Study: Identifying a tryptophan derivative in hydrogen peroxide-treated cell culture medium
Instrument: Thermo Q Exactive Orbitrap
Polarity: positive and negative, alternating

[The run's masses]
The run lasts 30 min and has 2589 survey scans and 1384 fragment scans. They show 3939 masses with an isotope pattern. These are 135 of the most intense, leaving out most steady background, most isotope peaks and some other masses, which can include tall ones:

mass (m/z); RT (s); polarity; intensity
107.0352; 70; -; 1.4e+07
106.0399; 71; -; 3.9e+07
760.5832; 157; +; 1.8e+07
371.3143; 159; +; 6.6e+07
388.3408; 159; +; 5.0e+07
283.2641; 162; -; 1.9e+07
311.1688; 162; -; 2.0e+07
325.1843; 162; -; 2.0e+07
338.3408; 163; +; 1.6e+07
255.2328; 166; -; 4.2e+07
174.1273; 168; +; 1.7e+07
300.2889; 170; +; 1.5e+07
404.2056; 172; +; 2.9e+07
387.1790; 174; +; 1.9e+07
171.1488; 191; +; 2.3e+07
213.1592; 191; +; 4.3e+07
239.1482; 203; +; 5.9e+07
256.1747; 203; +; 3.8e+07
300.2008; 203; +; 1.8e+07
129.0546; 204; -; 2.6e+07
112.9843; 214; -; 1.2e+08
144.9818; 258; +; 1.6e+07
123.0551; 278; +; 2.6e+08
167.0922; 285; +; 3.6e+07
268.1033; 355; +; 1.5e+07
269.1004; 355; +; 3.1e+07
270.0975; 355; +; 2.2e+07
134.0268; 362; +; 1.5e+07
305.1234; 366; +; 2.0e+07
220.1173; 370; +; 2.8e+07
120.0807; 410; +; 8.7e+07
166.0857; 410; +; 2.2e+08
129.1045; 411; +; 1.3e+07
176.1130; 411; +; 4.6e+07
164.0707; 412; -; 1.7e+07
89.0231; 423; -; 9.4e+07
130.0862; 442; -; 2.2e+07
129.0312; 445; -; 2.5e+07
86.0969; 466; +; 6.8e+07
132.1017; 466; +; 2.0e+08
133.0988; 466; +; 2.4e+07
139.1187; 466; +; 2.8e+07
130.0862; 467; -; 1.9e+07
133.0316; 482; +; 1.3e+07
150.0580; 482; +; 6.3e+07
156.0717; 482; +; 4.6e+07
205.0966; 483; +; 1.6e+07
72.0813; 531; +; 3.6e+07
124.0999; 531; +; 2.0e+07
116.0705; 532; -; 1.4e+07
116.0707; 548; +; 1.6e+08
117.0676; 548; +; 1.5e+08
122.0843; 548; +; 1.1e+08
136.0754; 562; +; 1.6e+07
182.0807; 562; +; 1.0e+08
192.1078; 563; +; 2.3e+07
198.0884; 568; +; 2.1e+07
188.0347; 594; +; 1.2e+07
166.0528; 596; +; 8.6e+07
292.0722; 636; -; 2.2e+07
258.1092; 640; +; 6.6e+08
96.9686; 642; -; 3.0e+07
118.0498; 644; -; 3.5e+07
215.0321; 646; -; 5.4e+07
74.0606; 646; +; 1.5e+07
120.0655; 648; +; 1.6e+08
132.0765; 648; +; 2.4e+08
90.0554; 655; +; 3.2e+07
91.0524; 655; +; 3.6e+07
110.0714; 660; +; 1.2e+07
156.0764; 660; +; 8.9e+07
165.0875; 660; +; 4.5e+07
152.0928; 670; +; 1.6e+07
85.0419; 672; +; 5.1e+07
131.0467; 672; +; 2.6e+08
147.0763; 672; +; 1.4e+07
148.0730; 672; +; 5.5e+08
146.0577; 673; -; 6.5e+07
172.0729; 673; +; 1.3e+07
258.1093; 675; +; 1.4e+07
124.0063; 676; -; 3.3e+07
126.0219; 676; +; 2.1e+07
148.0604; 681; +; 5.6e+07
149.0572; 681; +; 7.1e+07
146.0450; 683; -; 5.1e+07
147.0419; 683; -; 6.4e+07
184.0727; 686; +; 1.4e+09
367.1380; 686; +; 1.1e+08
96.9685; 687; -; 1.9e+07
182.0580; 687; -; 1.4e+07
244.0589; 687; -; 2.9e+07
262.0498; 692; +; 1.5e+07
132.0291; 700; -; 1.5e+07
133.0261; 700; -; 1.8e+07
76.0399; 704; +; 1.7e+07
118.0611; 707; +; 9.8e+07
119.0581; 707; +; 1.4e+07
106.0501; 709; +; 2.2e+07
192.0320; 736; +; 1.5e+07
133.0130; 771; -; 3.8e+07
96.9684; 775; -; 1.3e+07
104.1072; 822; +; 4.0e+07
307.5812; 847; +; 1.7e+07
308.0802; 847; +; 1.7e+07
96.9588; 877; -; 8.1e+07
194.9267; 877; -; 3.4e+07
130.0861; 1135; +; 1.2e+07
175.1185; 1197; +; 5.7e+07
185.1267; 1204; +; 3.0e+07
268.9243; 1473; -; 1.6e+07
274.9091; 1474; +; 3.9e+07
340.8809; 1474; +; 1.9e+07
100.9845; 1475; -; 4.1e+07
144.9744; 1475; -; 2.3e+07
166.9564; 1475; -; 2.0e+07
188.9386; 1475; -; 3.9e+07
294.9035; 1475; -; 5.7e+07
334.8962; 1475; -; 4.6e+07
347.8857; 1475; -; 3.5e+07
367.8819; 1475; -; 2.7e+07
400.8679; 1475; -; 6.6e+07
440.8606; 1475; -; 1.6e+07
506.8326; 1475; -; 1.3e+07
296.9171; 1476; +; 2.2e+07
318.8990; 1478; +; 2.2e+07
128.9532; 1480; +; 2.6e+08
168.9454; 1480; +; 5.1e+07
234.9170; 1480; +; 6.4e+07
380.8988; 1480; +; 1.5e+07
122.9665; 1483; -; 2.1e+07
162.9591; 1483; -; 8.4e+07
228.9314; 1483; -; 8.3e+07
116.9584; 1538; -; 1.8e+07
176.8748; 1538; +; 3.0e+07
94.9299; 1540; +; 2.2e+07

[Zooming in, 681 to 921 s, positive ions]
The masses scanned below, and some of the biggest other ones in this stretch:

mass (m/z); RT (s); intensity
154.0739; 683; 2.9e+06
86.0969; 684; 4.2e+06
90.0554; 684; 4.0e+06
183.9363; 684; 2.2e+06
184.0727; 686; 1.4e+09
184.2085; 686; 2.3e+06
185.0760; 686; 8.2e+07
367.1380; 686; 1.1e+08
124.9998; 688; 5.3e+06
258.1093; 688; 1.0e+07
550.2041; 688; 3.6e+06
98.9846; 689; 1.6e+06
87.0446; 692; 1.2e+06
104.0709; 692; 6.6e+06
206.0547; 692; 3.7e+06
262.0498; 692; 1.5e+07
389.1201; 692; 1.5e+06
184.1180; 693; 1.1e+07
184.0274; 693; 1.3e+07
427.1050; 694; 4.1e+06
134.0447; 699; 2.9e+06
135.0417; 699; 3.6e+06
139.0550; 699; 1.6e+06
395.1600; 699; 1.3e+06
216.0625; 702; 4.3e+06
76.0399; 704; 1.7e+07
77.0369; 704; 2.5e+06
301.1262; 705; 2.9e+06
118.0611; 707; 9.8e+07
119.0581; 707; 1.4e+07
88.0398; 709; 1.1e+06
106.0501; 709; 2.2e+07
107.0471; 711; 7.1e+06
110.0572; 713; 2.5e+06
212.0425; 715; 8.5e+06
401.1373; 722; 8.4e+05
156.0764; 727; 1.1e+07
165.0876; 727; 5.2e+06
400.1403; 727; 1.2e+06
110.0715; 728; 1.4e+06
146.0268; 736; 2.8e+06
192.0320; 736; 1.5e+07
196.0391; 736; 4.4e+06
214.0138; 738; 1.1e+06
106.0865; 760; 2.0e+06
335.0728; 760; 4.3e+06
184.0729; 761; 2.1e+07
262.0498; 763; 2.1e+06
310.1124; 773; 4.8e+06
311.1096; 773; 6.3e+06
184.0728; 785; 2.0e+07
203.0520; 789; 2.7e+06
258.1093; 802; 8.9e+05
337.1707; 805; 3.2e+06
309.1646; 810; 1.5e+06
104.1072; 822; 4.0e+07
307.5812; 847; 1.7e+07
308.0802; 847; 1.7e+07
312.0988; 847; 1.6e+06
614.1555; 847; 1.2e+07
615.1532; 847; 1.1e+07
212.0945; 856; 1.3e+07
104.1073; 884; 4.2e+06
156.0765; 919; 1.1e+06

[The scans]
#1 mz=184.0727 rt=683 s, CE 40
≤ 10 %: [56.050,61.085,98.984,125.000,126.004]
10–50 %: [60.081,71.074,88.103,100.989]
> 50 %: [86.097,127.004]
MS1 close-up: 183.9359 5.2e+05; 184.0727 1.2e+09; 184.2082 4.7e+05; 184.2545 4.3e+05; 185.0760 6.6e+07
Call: Likely Phosphocholine, C[N+](C)(C)CCOP(=O)([O-])O (C5H15NO4P, [M]+). Estimated probability 0.84.
Peaks:
- 56.050 C3H6N+
- 60.081 C3H10N+ protonated trimethylamine
- 86.097 C5H12N+ loss of H3PO4
- 98.984 H4O4P+ loss of C5H11N
- 125.000 C2H6O4P+ loss of C3H9N
Structure candidates for C5H14NO4P [M]+, most likely first:
- Phosphocholine, C[N+](C)(C)CCOP(=O)([O-])O: 0.84
- other: 0.16

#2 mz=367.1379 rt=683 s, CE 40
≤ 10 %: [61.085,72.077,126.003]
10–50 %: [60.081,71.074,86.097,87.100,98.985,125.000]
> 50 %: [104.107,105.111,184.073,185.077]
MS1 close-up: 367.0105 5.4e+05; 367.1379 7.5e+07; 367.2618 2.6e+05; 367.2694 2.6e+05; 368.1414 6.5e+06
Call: Best ion formula, uncertain: C10H29N2O8P2+. Estimated probability 0.58.
Peaks:
- 60.081 C3H10N+
- 86.097 C5H12N+
- 98.985 H4O4P+
- 104.107 C5H14NO+
- 125.000 C2H6O4P+
- 184.073 C5H15NO4P+ loss of C5H14NO4P

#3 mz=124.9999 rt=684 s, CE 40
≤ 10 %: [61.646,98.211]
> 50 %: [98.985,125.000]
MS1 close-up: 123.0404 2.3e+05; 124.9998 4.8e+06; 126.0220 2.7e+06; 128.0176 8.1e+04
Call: Comes out with scan 2, whose fragments include this mass, so it may be a piece broken off in the ion source. Going by this scan only: Composition C2H6O4P+; not identified further. Possibly formed in the source. Estimated probability 0.97.
Peaks:
- 98.985 H4O4P+ loss of C2H2
- 125.000 precursor

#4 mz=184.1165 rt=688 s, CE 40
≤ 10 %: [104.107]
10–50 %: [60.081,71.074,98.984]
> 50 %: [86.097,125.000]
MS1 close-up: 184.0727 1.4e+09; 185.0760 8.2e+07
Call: Formula: undetermined. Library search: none. The spectrum may be mixed.

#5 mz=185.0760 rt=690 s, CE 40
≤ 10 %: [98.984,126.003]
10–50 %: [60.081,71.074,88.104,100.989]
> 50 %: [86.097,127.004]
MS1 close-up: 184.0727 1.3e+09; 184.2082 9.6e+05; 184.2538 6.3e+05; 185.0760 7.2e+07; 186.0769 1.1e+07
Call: Likely Phosphocholine, C[N+](C)(C)CCOP(=O)([O-])O (C5H15NO4P, [M]+). The selected precursor is its M+1 isotope peak. Estimated probability 0.77.

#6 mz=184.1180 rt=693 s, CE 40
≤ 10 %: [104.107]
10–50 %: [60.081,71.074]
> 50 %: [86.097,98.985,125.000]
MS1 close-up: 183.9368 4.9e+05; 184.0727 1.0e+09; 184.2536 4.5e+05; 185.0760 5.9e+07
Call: Formula: undetermined. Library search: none. The spectrum may be mixed.

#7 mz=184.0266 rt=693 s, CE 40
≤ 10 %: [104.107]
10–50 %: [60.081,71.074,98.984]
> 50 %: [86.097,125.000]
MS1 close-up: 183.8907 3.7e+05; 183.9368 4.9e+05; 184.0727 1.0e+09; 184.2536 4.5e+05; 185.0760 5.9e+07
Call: Formula: undetermined. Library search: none. The spectrum may be mixed.

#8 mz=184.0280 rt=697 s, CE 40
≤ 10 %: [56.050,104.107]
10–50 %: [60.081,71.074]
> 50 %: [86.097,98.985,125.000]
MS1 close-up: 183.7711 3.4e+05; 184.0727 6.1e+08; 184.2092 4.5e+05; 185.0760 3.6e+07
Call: Formula: undetermined. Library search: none. The spectrum may be mixed.

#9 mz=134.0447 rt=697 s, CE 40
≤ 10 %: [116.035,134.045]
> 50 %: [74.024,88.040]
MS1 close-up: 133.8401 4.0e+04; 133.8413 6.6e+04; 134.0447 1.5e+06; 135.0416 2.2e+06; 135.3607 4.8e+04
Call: C4H7NO4, seen as [M+H]+; assigned to Aspartic acid, NC(CC(=O)O)C(=O)O. Estimated probability 0.97.
Peaks:
- 74.024 C2H4NO2+ loss of C2H4O2
- 88.040 C3H6NO2+ loss of CH2O2
- 116.035 C4H6NO3+ loss of H2O
- 134.045 precursor
Structure candidates for C4H7NO4 [M+H]+, most likely first:
- Aspartic acid, NC(CC(=O)O)C(=O)O: 0.97
- other: 0.03

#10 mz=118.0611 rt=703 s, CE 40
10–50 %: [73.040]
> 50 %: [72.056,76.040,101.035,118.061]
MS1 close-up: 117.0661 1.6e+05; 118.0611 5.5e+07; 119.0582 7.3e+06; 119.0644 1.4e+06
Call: Ion C3H8N3O2+, likely [M+H]+ of C3H7N3O2; structure open. Estimated probability 0.99. Class: Carboxylic acids and derivatives.
Peaks:
- 73.040 C2H5N2O+ loss of CH3NO
- 76.040 C2H6NO2+ loss of CH2N2
- 101.035 C3H5N2O2+ loss of NH3
- 118.061 precursor

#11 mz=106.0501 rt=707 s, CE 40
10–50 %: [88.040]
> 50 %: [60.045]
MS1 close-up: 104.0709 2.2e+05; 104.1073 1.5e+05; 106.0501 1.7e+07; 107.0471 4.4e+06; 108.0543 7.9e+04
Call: C3H7NO3, seen as [M+H]+; assigned to SERINE, NC(CO)C(=O)O. Estimated probability 0.92. Class: Carboxylic acids and derivatives.
Peaks:
- 60.045 C2H6NO+ loss of CH2O2
- 88.040 C3H6NO2+ loss of H2O
Structure candidates for C3H7NO3 [M+H]+, most likely first:
- SERINE, NC(CO)C(=O)O: 0.92
- other: 0.08

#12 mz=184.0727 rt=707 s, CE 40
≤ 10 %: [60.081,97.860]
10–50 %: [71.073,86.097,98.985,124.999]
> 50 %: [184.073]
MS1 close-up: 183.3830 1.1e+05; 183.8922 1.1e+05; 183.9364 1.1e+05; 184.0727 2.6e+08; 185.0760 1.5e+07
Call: Composition C5H15NO4P+; not identified further. Estimated probability 1.00.
Peaks:
- 60.081 C3H10N+ loss of C2H5O4P
- 86.097 C5H12N+ loss of H3PO4
- 98.985 H4O4P+ loss of C5H11N
- 124.999 C2H6O4P+ loss of C3H9N
- 184.073 precursor

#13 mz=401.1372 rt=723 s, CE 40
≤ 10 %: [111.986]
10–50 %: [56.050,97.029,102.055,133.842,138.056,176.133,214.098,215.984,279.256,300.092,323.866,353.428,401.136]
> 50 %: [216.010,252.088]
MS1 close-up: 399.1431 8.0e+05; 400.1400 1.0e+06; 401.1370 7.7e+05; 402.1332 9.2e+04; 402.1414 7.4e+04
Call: Formula: undetermined. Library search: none.

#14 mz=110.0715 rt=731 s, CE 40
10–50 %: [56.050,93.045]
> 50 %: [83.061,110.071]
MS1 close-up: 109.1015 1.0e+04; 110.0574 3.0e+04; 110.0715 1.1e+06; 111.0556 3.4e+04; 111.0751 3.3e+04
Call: Ion C5H8N3+, likely [M+H]+ of C5H7N3; structure open. Estimated probability 0.91.
Peaks:
- 56.050 C3H6N+ loss of C2H2N2
- 83.061 C4H7N2+ loss of HCN
- 93.045 C5H5N2+ loss of NH3
- 110.071 precursor

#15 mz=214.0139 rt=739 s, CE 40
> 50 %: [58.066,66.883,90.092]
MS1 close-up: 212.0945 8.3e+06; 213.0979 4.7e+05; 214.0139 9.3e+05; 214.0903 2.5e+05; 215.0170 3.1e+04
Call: Best ion formula, uncertain: C5H10Cl2N3O2+.

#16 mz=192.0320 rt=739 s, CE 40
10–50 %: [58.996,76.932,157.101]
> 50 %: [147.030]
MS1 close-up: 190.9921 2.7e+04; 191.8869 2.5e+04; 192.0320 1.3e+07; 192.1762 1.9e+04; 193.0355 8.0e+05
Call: Composition C6H10NO4S+; not identified further. This scan alone may not settle the call. Some main peaks are unassigned, so the spectrum may be mixed.

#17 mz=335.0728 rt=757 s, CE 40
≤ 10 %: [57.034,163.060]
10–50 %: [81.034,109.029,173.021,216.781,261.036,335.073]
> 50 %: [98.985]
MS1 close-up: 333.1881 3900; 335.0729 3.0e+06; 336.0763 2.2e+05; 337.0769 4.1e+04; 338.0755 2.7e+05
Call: Ion C9H20O11P+, likely [M+H]+ of C9H19O11P; structure open. Estimated probability 0.99.
Peaks:
- 57.034 C3H5O+
- 81.034 C5H5O+
- 98.985 H4O4P+
- 109.029 C6H5O2+
- 163.060 C6H11O5+ loss of C3H9O6P
- 173.021 C3H10O6P+ loss of C6H10O5
- 335.073 precursor
Structure candidates for C9H19O11P [M+H]+, most likely first:
- Glycerylphosphoinositol, O=P(O)(OCC(O)CO)OC1C(O)C(O)C(O)C(O)C1O: 0.39
- O=P(O)(OCC(O)CO)OC1OC(CO)C(O)C(O)C1O: 0.04
- O=P(O)(OC(CO)CO)OC1C(O)C(O)C(O)C(O)C1O (in silico): 0.03
- other: 0.54

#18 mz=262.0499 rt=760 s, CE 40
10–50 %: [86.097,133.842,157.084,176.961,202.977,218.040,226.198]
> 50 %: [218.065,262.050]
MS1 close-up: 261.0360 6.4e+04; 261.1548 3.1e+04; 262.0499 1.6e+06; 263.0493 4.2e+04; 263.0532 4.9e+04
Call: Mass differences fit C3H9N to 202.977. Formula: undetermined. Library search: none.

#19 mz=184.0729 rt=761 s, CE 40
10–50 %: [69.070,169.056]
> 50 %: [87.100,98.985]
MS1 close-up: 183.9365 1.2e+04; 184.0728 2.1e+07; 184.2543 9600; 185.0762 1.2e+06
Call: Composition C5H15NO4P+; not identified further. Some main peaks are unassigned, so the spectrum may be mixed.

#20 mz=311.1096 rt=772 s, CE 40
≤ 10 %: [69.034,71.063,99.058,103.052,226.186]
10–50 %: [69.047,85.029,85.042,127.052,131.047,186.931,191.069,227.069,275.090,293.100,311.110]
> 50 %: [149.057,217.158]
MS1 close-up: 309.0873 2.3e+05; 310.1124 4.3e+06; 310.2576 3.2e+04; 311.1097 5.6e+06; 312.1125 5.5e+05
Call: Mass differences fit H2O to 293.100, 2 H2O to 275.090, C6H10O5 to 149.057, C6H12O6 to 131.047. Formula: undetermined. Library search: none.

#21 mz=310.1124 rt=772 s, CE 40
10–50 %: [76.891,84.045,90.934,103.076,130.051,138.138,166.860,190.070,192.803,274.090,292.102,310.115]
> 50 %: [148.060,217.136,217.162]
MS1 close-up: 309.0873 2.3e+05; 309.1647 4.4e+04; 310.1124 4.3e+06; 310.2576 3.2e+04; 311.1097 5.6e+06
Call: Best ion formula, uncertain: C11H20NO9+.

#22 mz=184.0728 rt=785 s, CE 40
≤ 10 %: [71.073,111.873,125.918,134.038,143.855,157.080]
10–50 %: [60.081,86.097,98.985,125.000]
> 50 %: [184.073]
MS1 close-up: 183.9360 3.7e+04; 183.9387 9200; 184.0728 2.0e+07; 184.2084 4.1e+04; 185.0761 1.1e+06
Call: Composition C5H15NO4P+; not identified further. Estimated probability 1.00.
Peaks:
- 60.081 C3H10N+ loss of C2H5O4P
- 86.097 C5H12N+ loss of H3PO4
- 98.985 H4O4P+ loss of C5H11N
- 125.000 C2H6O4P+ loss of C3H9N
- 184.073 precursor

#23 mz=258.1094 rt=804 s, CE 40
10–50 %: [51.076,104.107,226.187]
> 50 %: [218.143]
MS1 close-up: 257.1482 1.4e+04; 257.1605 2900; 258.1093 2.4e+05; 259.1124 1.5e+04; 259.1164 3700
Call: Best ion formula, uncertain: C8H21NO6P+. Some main peaks are unassigned, so the spectrum may be mixed.

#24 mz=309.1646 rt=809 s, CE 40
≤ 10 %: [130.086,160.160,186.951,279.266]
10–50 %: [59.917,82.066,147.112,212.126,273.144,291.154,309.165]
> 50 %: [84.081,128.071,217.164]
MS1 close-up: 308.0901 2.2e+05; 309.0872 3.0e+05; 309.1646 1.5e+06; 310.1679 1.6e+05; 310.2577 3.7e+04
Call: Ion C12H25N2O7+, likely [M+H]+ of C12H24N2O7; structure open. Estimated probability 0.99.
Peaks:
- 82.066 C5H8N+
- 84.081 C5H10N+
- 128.071 C6H10NO2+ loss of C6H15NO5
- 130.086 C6H12NO2+ loss of C6H13NO5
- 147.112 C6H15N2O2+ loss of C6H10O5
- 309.165 precursor
Structure candidates for C12H24N2O7 [M+H]+, most likely first:
- fructosyl-lysine, NC(CCCCNCC(=O)C(O)C(O)C(O)CO)C(=O)O: 0.24
- NC(CCCCNC(C=O)C(O)C(O)C(O)CO)C(=O)O: 0.04
- other: 0.72

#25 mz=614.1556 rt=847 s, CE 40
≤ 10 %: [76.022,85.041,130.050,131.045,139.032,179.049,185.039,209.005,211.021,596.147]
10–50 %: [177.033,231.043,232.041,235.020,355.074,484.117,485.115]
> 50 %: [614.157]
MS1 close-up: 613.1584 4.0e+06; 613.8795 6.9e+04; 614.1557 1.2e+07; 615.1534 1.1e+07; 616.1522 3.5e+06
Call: Mass differences fit H2O to 596.147, C5H7NO3 to 485.115. Formula: undetermined. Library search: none.

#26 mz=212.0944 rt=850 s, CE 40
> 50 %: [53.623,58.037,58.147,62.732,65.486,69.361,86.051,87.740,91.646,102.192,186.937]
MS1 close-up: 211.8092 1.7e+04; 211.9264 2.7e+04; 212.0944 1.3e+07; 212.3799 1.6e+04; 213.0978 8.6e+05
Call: Composition C7H18NO4S+; not identified further. This scan alone may not settle the call. Some main peaks are unassigned, so the spectrum may be mixed.

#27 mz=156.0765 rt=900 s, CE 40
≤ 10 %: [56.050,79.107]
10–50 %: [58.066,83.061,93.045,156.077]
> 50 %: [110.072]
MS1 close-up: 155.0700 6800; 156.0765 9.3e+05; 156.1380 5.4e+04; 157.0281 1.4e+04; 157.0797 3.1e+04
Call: Likely histidine, NC(Cc1c[nH]cn1)C(=O)O or a close isomer (C6H9N3O2, [M+H]+). Estimated probability 0.80.
Peaks:
- 56.050 C3H6N+ loss of C3H4N2O2
- 58.066 C3H8N+ loss of C3H2N2O2
- 83.061 C4H7N2+ loss of C2H3NO2
- 93.045 C5H5N2+ loss of CH5NO2
- 110.072 C5H8N3+ loss of CH2O2
- 156.077 precursor
Structure candidates for C6H9N3O2 [M+H]+, most likely first:
- histidine, NC(Cc1c[nH]cn1)C(=O)O: 0.44
- other: 0.56

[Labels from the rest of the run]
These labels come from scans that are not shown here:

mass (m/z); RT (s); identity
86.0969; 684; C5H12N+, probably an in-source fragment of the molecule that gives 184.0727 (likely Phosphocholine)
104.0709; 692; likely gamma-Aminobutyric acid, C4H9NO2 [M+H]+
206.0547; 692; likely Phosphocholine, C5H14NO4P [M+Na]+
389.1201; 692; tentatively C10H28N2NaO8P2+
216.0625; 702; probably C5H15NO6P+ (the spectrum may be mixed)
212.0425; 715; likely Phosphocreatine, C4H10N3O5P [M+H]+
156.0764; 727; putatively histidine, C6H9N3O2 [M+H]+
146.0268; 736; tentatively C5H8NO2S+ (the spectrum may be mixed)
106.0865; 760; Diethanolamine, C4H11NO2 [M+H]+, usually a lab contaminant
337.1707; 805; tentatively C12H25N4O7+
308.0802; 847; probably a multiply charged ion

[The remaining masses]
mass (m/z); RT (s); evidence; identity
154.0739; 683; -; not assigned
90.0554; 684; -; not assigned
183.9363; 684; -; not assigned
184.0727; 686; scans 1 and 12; likely Phosphocholine, C5H15NO4P [M]+
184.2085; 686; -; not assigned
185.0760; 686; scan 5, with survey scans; probably an isotope peak of 184.0727
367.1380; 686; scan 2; tentatively C10H29N2O8P2+
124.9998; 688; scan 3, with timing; C2H6O4P+, probably an in-source fragment of the molecule that gives 367.1380 (tentatively C10H29N2O8P2+)
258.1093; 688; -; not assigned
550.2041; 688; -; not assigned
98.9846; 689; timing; probably an in-source fragment of the molecule that gives 367.1380 (tentatively C10H29N2O8P2+)
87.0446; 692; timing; probably [M+H-NH3]+ of the molecule that gives 104.0709 (likely gamma-Aminobutyric acid)
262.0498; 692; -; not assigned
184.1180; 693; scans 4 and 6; not assigned
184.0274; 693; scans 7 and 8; not assigned
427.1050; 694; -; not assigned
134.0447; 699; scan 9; Aspartic acid, C4H7NO4 [M+H]+
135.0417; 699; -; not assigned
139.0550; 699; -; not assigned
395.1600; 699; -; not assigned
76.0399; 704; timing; probably an in-source fragment of the molecule that gives 118.0611 (C3H7N3O2)
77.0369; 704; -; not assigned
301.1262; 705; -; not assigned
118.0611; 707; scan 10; probably C3H7N3O2 [M+H]+
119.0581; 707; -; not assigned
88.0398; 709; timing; probably [M+H-H2O]+ of the molecule that gives 106.0501 (SERINE)
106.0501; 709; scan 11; SERINE, C3H7NO3 [M+H]+
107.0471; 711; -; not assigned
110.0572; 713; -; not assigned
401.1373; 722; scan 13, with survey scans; probably an isotope peak of 399.1434
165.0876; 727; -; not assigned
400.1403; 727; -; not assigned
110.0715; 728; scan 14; probably C5H7N3 [M+H]+
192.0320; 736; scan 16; probably C6H10NO4S+ (the spectrum may be mixed)
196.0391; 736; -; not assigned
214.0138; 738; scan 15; tentatively C5H10Cl2N3O2+
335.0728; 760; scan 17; probably C9H19O11P [M+H]+
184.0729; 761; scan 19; probably C5H15NO4P+ (the spectrum may be mixed)
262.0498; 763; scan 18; not assigned
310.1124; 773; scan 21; tentatively C11H20NO9+
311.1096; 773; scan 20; not assigned
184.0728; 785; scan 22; C5H15NO4P+
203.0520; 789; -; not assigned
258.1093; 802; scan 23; tentatively C8H21NO6P+ (the spectrum may be mixed)
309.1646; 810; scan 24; probably C12H24N2O7 [M+H]+
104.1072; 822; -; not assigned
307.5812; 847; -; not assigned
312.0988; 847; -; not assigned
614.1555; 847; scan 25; not assigned
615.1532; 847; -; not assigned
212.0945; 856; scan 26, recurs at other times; probably C7H18NO4S+ (the spectrum may be mixed) (perhaps background, or a peak's tail)
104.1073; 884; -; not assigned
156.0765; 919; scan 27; likely histidine or an isomer, C6H9N3O2 [M+H]+

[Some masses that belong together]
- At 686 s, 2 masses probably come from one molecule, likely Phosphocholine (C5H15NO4P): 184.0727 [M]+ and 86.0969 fragment.
- At 692 s, 2 masses probably come from one molecule, likely gamma-Aminobutyric acid (C4H9NO2): 104.0709 [M+H]+ and 87.0446 [M+H-NH3]+.
- At 707 s, 2 masses probably come from one molecule, C3H7N3O2: 118.0611 [M+H]+ and 76.0399 fragment.
- At 709 s, 2 masses probably come from one molecule, SERINE (C3H7NO3): 106.0501 [M+H]+ and 88.0398 [M+H-H2O]+.